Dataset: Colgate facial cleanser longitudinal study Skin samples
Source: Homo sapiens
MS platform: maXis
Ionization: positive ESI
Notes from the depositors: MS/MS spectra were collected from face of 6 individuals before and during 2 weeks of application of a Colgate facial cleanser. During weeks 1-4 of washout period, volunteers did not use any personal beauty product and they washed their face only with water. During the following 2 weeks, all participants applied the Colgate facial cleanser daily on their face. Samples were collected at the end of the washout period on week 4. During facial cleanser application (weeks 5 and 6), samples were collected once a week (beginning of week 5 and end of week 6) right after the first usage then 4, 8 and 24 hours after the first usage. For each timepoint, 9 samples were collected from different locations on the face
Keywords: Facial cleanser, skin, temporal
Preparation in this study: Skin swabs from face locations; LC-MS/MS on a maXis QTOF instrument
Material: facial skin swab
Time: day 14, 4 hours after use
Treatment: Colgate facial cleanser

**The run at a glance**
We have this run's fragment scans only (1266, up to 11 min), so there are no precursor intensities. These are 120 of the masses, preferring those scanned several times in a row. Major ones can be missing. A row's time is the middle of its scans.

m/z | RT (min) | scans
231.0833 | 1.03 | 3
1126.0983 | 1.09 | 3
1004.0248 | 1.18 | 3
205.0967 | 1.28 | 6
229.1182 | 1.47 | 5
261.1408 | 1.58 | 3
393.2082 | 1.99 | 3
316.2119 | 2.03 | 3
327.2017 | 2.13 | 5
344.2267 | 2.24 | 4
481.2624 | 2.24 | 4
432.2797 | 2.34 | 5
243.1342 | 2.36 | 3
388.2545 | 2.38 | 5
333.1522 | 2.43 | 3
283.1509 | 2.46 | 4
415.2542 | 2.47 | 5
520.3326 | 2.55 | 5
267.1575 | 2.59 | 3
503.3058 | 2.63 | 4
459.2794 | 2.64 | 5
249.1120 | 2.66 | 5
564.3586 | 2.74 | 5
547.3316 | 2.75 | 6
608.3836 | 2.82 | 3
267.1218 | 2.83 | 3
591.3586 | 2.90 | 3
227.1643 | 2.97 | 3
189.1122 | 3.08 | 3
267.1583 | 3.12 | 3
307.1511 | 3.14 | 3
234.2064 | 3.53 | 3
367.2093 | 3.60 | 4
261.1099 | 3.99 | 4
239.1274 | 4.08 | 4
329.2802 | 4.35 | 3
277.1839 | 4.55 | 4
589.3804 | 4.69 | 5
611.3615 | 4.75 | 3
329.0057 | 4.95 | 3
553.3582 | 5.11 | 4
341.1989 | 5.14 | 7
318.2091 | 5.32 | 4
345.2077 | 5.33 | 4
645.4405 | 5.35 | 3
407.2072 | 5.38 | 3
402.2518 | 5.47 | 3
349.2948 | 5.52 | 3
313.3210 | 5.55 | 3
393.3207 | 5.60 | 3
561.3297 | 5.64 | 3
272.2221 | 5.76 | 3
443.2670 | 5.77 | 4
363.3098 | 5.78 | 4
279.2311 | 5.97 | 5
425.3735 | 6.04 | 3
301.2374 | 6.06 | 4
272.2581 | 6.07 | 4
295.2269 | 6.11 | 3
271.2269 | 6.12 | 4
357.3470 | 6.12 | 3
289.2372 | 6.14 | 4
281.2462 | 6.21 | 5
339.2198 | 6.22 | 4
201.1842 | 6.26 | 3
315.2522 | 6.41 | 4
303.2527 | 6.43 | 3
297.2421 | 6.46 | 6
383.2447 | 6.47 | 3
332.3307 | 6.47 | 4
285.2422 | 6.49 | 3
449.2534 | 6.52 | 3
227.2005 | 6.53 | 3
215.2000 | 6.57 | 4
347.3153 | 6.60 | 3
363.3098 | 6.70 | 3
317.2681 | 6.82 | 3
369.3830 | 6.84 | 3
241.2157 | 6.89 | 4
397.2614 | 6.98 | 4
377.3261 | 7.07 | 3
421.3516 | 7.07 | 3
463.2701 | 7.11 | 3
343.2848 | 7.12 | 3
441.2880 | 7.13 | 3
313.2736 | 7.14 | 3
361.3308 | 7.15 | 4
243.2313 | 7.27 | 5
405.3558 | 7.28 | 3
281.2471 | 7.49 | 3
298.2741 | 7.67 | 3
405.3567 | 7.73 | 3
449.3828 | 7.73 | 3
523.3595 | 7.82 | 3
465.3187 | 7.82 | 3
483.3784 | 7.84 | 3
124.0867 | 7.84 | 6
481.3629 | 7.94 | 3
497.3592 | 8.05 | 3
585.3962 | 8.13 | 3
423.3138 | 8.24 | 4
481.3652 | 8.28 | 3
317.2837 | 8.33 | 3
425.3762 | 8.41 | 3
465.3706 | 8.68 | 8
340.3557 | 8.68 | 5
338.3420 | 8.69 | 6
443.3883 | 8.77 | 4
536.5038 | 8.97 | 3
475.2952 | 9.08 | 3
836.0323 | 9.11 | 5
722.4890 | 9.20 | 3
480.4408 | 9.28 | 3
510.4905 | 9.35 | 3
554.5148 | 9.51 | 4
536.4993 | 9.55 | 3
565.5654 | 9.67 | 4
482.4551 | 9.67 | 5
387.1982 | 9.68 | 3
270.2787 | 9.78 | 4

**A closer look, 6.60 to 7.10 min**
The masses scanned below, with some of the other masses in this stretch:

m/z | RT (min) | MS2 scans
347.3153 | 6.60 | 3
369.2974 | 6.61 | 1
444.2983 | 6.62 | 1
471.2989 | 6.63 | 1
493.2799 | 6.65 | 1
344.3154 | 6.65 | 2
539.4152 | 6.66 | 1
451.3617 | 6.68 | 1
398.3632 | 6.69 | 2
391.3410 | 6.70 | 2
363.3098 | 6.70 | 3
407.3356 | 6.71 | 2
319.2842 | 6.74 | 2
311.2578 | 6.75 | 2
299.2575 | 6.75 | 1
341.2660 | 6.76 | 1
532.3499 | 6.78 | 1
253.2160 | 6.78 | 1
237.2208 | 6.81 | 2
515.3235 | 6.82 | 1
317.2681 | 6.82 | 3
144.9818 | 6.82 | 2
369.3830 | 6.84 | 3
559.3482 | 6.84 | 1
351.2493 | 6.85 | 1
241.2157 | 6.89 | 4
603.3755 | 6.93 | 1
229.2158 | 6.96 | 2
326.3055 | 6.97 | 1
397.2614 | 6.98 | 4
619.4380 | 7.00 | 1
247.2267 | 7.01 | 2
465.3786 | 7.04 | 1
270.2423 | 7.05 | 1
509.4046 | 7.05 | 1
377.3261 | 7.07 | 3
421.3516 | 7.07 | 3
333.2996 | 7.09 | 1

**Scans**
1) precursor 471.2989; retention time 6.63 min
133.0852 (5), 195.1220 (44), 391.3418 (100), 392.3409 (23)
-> Fragments: 391.3418 C22H47O5+, 195.1220 C8H19O5+. Likely CCCCCCCCCCCCCCOCCOCCOCCOCCOS(=O)(=O)O or a close isomer (C22H46O8S, [M+H]+). Class: Organic sulfuric acids and derivatives.

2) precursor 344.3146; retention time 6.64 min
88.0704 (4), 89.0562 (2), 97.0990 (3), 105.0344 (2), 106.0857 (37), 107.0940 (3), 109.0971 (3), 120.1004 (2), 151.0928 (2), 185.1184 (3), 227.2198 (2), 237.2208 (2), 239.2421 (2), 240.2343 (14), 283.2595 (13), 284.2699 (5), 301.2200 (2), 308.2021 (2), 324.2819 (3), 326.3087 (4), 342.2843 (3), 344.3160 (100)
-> Peaks explained: 185.1184 C10H17O3+, 106.0857 C4H12NO2+. C20H42NO3+; most likely C20H41NO3 as [M+H]+. No structure assigned.
Ranked candidates for C20H41NO3 [M+H]+: N,N-bis(2-hydroxyethyl)hexadecanamide, CCCCCCCCCCCCCCCC(=O)N(CCO)CCO (0.11) | none of these (0.89)

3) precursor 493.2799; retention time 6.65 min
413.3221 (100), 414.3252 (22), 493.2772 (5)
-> Appears at about the same time as scan 1, and together they fit one molecule, C22H46O8S, as [M+H]+ there and [M+Na]+ here. Likely CCCCCCCCCCCCCCOCCOCCOCCOCCOS(=O)(=O)O or a close isomer (C22H46O8S, [M+Na]+). Class: Organic sulfuric acids and derivatives.

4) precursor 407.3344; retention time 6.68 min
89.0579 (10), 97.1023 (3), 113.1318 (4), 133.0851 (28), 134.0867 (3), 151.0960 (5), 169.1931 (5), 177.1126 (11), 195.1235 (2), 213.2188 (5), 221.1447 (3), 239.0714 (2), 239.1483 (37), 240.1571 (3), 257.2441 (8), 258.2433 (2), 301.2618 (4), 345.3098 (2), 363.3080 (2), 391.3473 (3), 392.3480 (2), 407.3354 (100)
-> Likely Laureth-5, CCCCCCCCCCCCOCCOCCOCCOCCOCCO or a close isomer (C22H46O6, [M+H]+). Class: Organooxygen compounds. This scan alone may not settle the call.
Ranked candidates for C22H46O6 [M+H]+: Laureth-5, CCCCCCCCCCCCOCCOCCOCCOCCOCCO (0.38) | none of these (0.62)

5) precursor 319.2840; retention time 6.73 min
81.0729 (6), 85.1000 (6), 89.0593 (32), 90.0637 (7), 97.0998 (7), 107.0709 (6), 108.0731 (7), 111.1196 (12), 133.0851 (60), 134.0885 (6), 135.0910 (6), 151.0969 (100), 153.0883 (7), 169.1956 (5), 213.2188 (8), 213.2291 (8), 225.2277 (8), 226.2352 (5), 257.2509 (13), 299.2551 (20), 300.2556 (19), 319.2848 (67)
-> C18H39O4+; most likely C18H38O4 as [M+H]+. No structure assigned. This scan alone may not settle the call.

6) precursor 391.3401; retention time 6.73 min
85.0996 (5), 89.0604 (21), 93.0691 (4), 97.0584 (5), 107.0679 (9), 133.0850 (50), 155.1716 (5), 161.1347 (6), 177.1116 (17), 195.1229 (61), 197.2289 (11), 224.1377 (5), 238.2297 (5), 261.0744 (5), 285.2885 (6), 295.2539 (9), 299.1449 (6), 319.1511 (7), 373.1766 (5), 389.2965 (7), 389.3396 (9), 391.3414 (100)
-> Peaks explained: 195.1229 C8H19O5+, 93.0691 C7H9+. Best ion formula, uncertain: C22H47O5+.
Ranked candidates for C22H46O5 [M+H]+: 2-[2-[2-(2-tetradecoxyethoxy)ethoxy]ethoxy]ethanol, CCCCCCCCCCCCCCOCCOCCOCCOCCO (0.38) | 2-[2-[2-(2-tetradecan-6-yloxyethoxy)ethoxy]ethoxy]ethanol, CCCCCCCCC(CCCCC)OCCOCCOCCOCCO (0.06) | 2-[2-[2-(2-tetradecan-7-yloxyethoxy)ethoxy]ethoxy]ethanol, CCCCCCCC(CCCCCC)OCCOCCOCCOCCO (0.03) | none of these (0.53)

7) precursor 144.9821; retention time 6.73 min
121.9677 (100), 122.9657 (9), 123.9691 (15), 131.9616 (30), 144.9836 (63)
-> Likely inorganic or metal-containing ion.

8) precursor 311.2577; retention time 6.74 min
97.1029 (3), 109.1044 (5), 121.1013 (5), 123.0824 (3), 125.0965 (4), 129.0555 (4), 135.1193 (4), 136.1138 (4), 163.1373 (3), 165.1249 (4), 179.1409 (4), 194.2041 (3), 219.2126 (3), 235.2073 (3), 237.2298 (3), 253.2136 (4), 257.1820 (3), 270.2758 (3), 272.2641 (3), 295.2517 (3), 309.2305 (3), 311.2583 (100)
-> Peaks explained: 129.0555 C6H9O3+, 125.0965 C8H13O+, 121.1013 C9H13+. C19H35O3+; most likely C19H34O3 as [M+H]+. No structure assigned.

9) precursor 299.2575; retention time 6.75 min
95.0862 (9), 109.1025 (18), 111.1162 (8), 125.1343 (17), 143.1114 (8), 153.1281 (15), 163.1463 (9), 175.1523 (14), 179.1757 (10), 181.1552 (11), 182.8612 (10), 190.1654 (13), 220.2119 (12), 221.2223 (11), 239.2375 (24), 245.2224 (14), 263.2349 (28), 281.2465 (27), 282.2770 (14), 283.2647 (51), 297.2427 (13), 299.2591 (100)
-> Assigned product ions: 281.2465 C18H33O2+, 263.2349 C18H31O+, 239.2375 C16H31O+. Ion formula C18H35O3+; adduct and structure open.

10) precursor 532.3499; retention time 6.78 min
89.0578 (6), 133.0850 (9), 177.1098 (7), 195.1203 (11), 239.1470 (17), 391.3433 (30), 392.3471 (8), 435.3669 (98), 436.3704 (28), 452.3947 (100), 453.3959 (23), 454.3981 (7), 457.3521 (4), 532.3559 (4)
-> Assigned product ions: 435.3669 C24H51O6+, 391.3433 C22H47O5+, 195.1203 C12H19S+, 133.0850 C6H13O3+. Best ion formula, uncertain: C24H54NO9S+.

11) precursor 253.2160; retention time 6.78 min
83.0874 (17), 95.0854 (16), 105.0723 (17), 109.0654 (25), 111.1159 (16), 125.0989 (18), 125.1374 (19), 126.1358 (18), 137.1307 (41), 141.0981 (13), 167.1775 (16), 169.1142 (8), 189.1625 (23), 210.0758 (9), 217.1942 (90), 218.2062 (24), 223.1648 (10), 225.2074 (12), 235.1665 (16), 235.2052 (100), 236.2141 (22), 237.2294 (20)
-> Peaks explained: 235.2052 C16H27O+, 217.1942 C16H25+, 189.1625 C14H21+, 109.0654 C7H9O+. C16H29O2+; most likely C16H28O2 as [M+H]+. No structure assigned.
Ranked candidates for C16H28O2 [M+H]+: 12-pentyl-1-oxacyclododec-7-en-2-one, CCCCCC1CCCC=CCCCCC(=O)O1 (0.18) | 3-methylidene-5-undecyloxolan-2-one, C=C1CC(CCCCCCCCCCC)OC1=O (0.05) | none of these (0.77)

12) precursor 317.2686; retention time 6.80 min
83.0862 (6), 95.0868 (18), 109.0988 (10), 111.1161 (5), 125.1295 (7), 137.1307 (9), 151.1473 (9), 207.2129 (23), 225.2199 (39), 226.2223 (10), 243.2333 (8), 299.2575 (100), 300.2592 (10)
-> A weak lead: MG 15:0, C18H36O4, [M+H]+. This scan alone may not settle the call.

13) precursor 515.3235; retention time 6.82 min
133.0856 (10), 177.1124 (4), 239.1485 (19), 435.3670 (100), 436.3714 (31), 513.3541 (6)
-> Fragments: 435.3670 C24H51O6+, 239.1485 C10H23O6+, 133.0856 C6H13O3+. Tentatively CCCCCCCCCCCCCCOCCOCCOCCOCCOCCOS(=O)(=O)O or a related isomer (C24H50O9S, [M+H]+).

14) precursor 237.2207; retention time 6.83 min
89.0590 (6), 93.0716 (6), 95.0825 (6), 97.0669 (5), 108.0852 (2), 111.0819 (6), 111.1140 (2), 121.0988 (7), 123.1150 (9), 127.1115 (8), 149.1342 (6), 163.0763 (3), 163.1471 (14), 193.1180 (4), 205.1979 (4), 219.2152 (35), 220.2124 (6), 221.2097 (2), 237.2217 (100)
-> Fragment formulas: 163.1471 C12H19+, 127.1115 C8H15O+. Ion formula C16H29O+; adduct and structure open.

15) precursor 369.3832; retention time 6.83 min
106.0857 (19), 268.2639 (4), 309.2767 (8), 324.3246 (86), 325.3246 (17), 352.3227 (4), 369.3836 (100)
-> Assigned product ions: 324.3246 C21H42NO+, 268.2639 C17H34NO+. Best ion formula, uncertain: C23H49N2O+.
Ranked candidates for C23H48N2O [M+H]+: Stearamidopropyl dimethylamine, CCCCCCCCCCCCCCCCCC(=O)NCCCN(C)C (0.33) | N-[3-(dimethylamino)propyl]-16-methylheptadecanamide, CC(C)CCCCCCCCCCCCCCC(=O)NCCCN(C)C (0.16) | N-[1-(dimethylamino)propan-2-yl]octadecanamide, CCCCCCCCCCCCCCCCCC(=O)NC(C)CN(C)C (0.03) | none of these (0.48)

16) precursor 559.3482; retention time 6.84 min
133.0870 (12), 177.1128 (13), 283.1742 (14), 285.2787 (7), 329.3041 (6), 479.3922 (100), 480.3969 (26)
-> Assigned product ions: 479.3922 C26H55O7+, 177.1128 C8H17O4+. Tentatively CCCCCCCCCCCCCCOCCOCCOCCOCCOCCOCCOS(=O)(=O)O or a related isomer (C26H54O10S, [M+H]+). Class: Organic sulfuric acids and derivatives.

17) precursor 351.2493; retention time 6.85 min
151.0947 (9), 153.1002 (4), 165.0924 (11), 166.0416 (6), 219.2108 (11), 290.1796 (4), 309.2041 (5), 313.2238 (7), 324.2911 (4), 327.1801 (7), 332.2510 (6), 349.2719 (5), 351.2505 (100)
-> Best ion formula, uncertain: C19H36NaO4+. Another ion of the same compound would help confirm this.

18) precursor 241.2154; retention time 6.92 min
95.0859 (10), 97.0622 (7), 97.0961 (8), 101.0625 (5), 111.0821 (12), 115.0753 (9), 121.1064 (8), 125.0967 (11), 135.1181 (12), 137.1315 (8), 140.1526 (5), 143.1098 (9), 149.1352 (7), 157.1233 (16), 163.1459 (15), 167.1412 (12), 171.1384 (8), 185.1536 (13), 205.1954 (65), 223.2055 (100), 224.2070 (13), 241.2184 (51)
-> Tentative formulas, best first: C15H29O2+ 0.91. The first would be C15H28O2 as [M+H]+. If C15H29O2+: peaks explained: 223.2055 C15H27O+, 205.1954 C15H25+. Mass differences fit H2O to 223.2055, 2 H2O to 205.1954, C4H8 to 185.1536.

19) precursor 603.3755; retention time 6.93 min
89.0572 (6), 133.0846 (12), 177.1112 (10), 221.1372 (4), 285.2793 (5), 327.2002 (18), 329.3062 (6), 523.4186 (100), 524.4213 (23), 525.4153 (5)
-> Tentatively CCCCCCCCCCCCCCOCCOCCOCCOCCOCCOCCOCCOS(=O)(=O)O or a related isomer (C28H58O11S, [M+H]+). Class: Organic sulfuric acids and derivatives.

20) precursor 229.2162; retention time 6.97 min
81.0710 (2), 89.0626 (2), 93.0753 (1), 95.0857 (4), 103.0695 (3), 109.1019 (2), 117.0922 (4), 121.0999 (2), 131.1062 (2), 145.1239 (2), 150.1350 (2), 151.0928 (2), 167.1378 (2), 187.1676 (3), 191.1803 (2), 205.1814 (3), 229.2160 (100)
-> Assigned ions: 187.1676 C11H23O2+, 95.0857 C7H11+, 81.0710 C6H9+. C14H29O2+; most likely C14H28O2 as [M+H]+. No structure assigned.

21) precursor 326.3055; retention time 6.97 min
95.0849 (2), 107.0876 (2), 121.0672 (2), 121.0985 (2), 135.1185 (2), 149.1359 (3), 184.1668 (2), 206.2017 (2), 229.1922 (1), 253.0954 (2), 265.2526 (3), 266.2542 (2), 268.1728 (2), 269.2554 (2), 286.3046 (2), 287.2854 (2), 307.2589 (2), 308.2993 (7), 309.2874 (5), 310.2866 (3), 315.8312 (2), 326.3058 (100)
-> Assigned ions: 265.2526 C18H33O+, 95.0849 C7H11+. Ion formula C20H40NO2+; adduct and structure open.

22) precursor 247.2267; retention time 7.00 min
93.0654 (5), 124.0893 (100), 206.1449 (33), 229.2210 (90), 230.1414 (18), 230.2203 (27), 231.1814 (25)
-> Best ion formula, uncertain: C14H31O3+. This scan alone may not settle the call.

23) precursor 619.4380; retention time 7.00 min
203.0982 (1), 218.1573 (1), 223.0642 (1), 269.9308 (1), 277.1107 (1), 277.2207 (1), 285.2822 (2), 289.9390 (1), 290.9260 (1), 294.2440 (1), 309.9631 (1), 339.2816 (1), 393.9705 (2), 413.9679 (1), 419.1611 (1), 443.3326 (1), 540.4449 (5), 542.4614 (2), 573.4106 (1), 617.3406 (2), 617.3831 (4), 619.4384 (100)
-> Ion formula C31H64NaO10+; adduct and structure open. Another ion of the same compound would help confirm this.

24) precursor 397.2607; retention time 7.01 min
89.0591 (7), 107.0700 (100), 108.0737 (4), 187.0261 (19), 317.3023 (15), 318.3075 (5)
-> Fragment formulas: 317.3023 C19H41O3+, 187.0261 C4H11O6S+, 107.0700 C4H11O3+, 89.0591 C4H9O2+. Tentatively 2-(2-pentadecoxyethoxy)ethyl hydrogen sulfate, CCCCCCCCCCCCCCCOCCOCCOS(=O)(=O)O or a related isomer (C19H40O6S, [M+H]+).

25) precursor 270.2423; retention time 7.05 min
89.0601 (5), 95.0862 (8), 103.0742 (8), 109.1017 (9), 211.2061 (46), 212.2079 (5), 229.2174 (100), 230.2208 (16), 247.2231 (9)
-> Assigned ions: 229.2174 C14H29O2+, 211.2061 C14H27O+. Best ion formula, uncertain: C16H32NO2+.

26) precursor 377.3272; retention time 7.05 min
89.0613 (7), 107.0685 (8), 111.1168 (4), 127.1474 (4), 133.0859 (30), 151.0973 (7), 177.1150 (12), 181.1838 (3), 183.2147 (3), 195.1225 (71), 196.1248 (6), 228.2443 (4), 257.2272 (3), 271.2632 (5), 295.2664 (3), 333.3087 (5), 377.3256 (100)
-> Tentatively 2-[2-[2-(2-tridecoxyethoxy)ethoxy]ethoxy]ethanol, CCCCCCCCCCCCCOCCOCCOCCOCCO or a related isomer (C21H44O5, [M+H]+).

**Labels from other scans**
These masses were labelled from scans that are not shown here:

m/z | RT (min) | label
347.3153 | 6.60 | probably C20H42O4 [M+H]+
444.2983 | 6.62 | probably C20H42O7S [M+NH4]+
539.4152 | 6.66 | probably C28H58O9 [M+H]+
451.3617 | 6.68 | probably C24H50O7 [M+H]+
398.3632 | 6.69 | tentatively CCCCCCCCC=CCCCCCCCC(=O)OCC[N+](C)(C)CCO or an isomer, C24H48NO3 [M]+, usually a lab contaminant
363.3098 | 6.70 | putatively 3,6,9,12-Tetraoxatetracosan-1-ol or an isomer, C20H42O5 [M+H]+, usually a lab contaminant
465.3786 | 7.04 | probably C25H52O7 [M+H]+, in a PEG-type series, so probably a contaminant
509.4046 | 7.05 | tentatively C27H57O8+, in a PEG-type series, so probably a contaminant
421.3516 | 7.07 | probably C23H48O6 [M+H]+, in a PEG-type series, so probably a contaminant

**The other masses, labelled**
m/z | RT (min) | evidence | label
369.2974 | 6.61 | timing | probably [M+Na]+ of the molecule that gives 347.3153 (C20H42O4)
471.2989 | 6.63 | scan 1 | likely CCCCCCCCCCCCCCOCCOCCOCCOCCOS(=O)(=O)O or an isomer, C22H46O8S [M+H]+, usually a lab contaminant
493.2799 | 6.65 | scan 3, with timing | probably [M+Na]+ of the molecule that gives 471.2989 (likely CCCCCCCCCCCCCCOCCOCCOCCOCCOS(=O)(=O)O or an isomer), usually a lab contaminant
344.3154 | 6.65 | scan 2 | probably C20H41NO3 [M+H]+
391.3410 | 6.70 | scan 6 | tentatively C22H47O5+
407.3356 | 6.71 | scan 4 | likely Laureth-5 or an isomer, C22H46O6 [M+H]+, usually a lab contaminant
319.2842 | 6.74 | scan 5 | probably C18H38O4 [M+H]+
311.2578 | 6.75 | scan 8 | probably C19H34O3 [M+H]+
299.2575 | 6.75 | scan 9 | probably C18H35O3+
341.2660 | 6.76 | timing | probably [M+Na]+ of the molecule that gives 319.2842 (C18H38O4)
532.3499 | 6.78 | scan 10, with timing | probably [M+NH4]+ of the molecule that gives 515.3235 (tentatively CCCCCCCCCCCCCCOCCOCCOCCOCCOCCOS(=O)(=O)O or an isomer), usually a lab contaminant
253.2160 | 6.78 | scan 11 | probably C16H28O2 [M+H]+
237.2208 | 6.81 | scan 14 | probably C16H29O+
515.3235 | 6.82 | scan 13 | tentatively CCCCCCCCCCCCCCOCCOCCOCCOCCOCCOS(=O)(=O)O or an isomer, C24H50O9S [M+H]+, usually a lab contaminant
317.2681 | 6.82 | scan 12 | tentatively MG 15:0, C18H36O4 [M+H]+
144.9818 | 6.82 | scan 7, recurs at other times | probably an inorganic or metal-containing ion (perhaps background, or a peak's tail)
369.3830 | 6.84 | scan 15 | tentatively C23H49N2O+
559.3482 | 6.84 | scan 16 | tentatively CCCCCCCCCCCCCCOCCOCCOCCOCCOCCOCCOS(=O)(=O)O or an isomer, C26H54O10S [M+H]+, usually a lab contaminant
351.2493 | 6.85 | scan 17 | tentatively C19H36NaO4+
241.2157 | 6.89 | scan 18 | unknown
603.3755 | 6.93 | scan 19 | tentatively CCCCCCCCCCCCCCOCCOCCOCCOCCOCCOCCOCCOS(=O)(=O)O or an isomer, C28H58O11S [M+H]+, usually a lab contaminant
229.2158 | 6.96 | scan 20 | probably C14H28O2 [M+H]+
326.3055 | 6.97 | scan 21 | probably C20H40NO2+
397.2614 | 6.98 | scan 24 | tentatively 2-(2-pentadecoxyethoxy)ethyl hydrogen sulfate or an isomer, C19H40O6S [M+H]+, usually a lab contaminant
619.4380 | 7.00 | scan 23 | probably C31H64NaO10+
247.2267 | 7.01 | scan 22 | tentatively C14H31O3+
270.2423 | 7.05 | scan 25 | tentatively C16H32NO2+
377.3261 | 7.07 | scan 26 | tentatively 2-[2-[2-(2-tridecoxyethoxy)ethoxy]ethoxy]ethanol or an isomer, C21H44O5 [M+H]+, usually a lab contaminant
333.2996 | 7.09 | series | likely an ethoxylated polymer, one of a series 44.026 Da apart in neutral mass

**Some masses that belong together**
- At 6.60 min, 2 masses probably come from one molecule, C20H42O4: 347.3153 [M+H]+ and 369.2974 [M+Na]+.
- At 6.63 min, 2 masses probably come from one molecule, likely CCCCCCCCCCCCCCOCCOCCOCCOCCOS(=O)(=O)O or an isomer (C22H46O8S), usually a lab contaminant: 471.2989 [M+H]+ and 493.2799 [M+Na]+.
- At 6.74 min, 2 masses probably come from one molecule, C18H38O4: 319.2842 [M+H]+ and 341.2660 [M+Na]+.
- At 6.82 min, 2 masses probably come from one molecule, tentatively CCCCCCCCCCCCCCOCCOCCOCCOCCOCCOS(=O)(=O)O or an isomer (C24H50O9S), usually a lab contaminant: 515.3235 [M+H]+ and 532.3499 [M+NH4]+.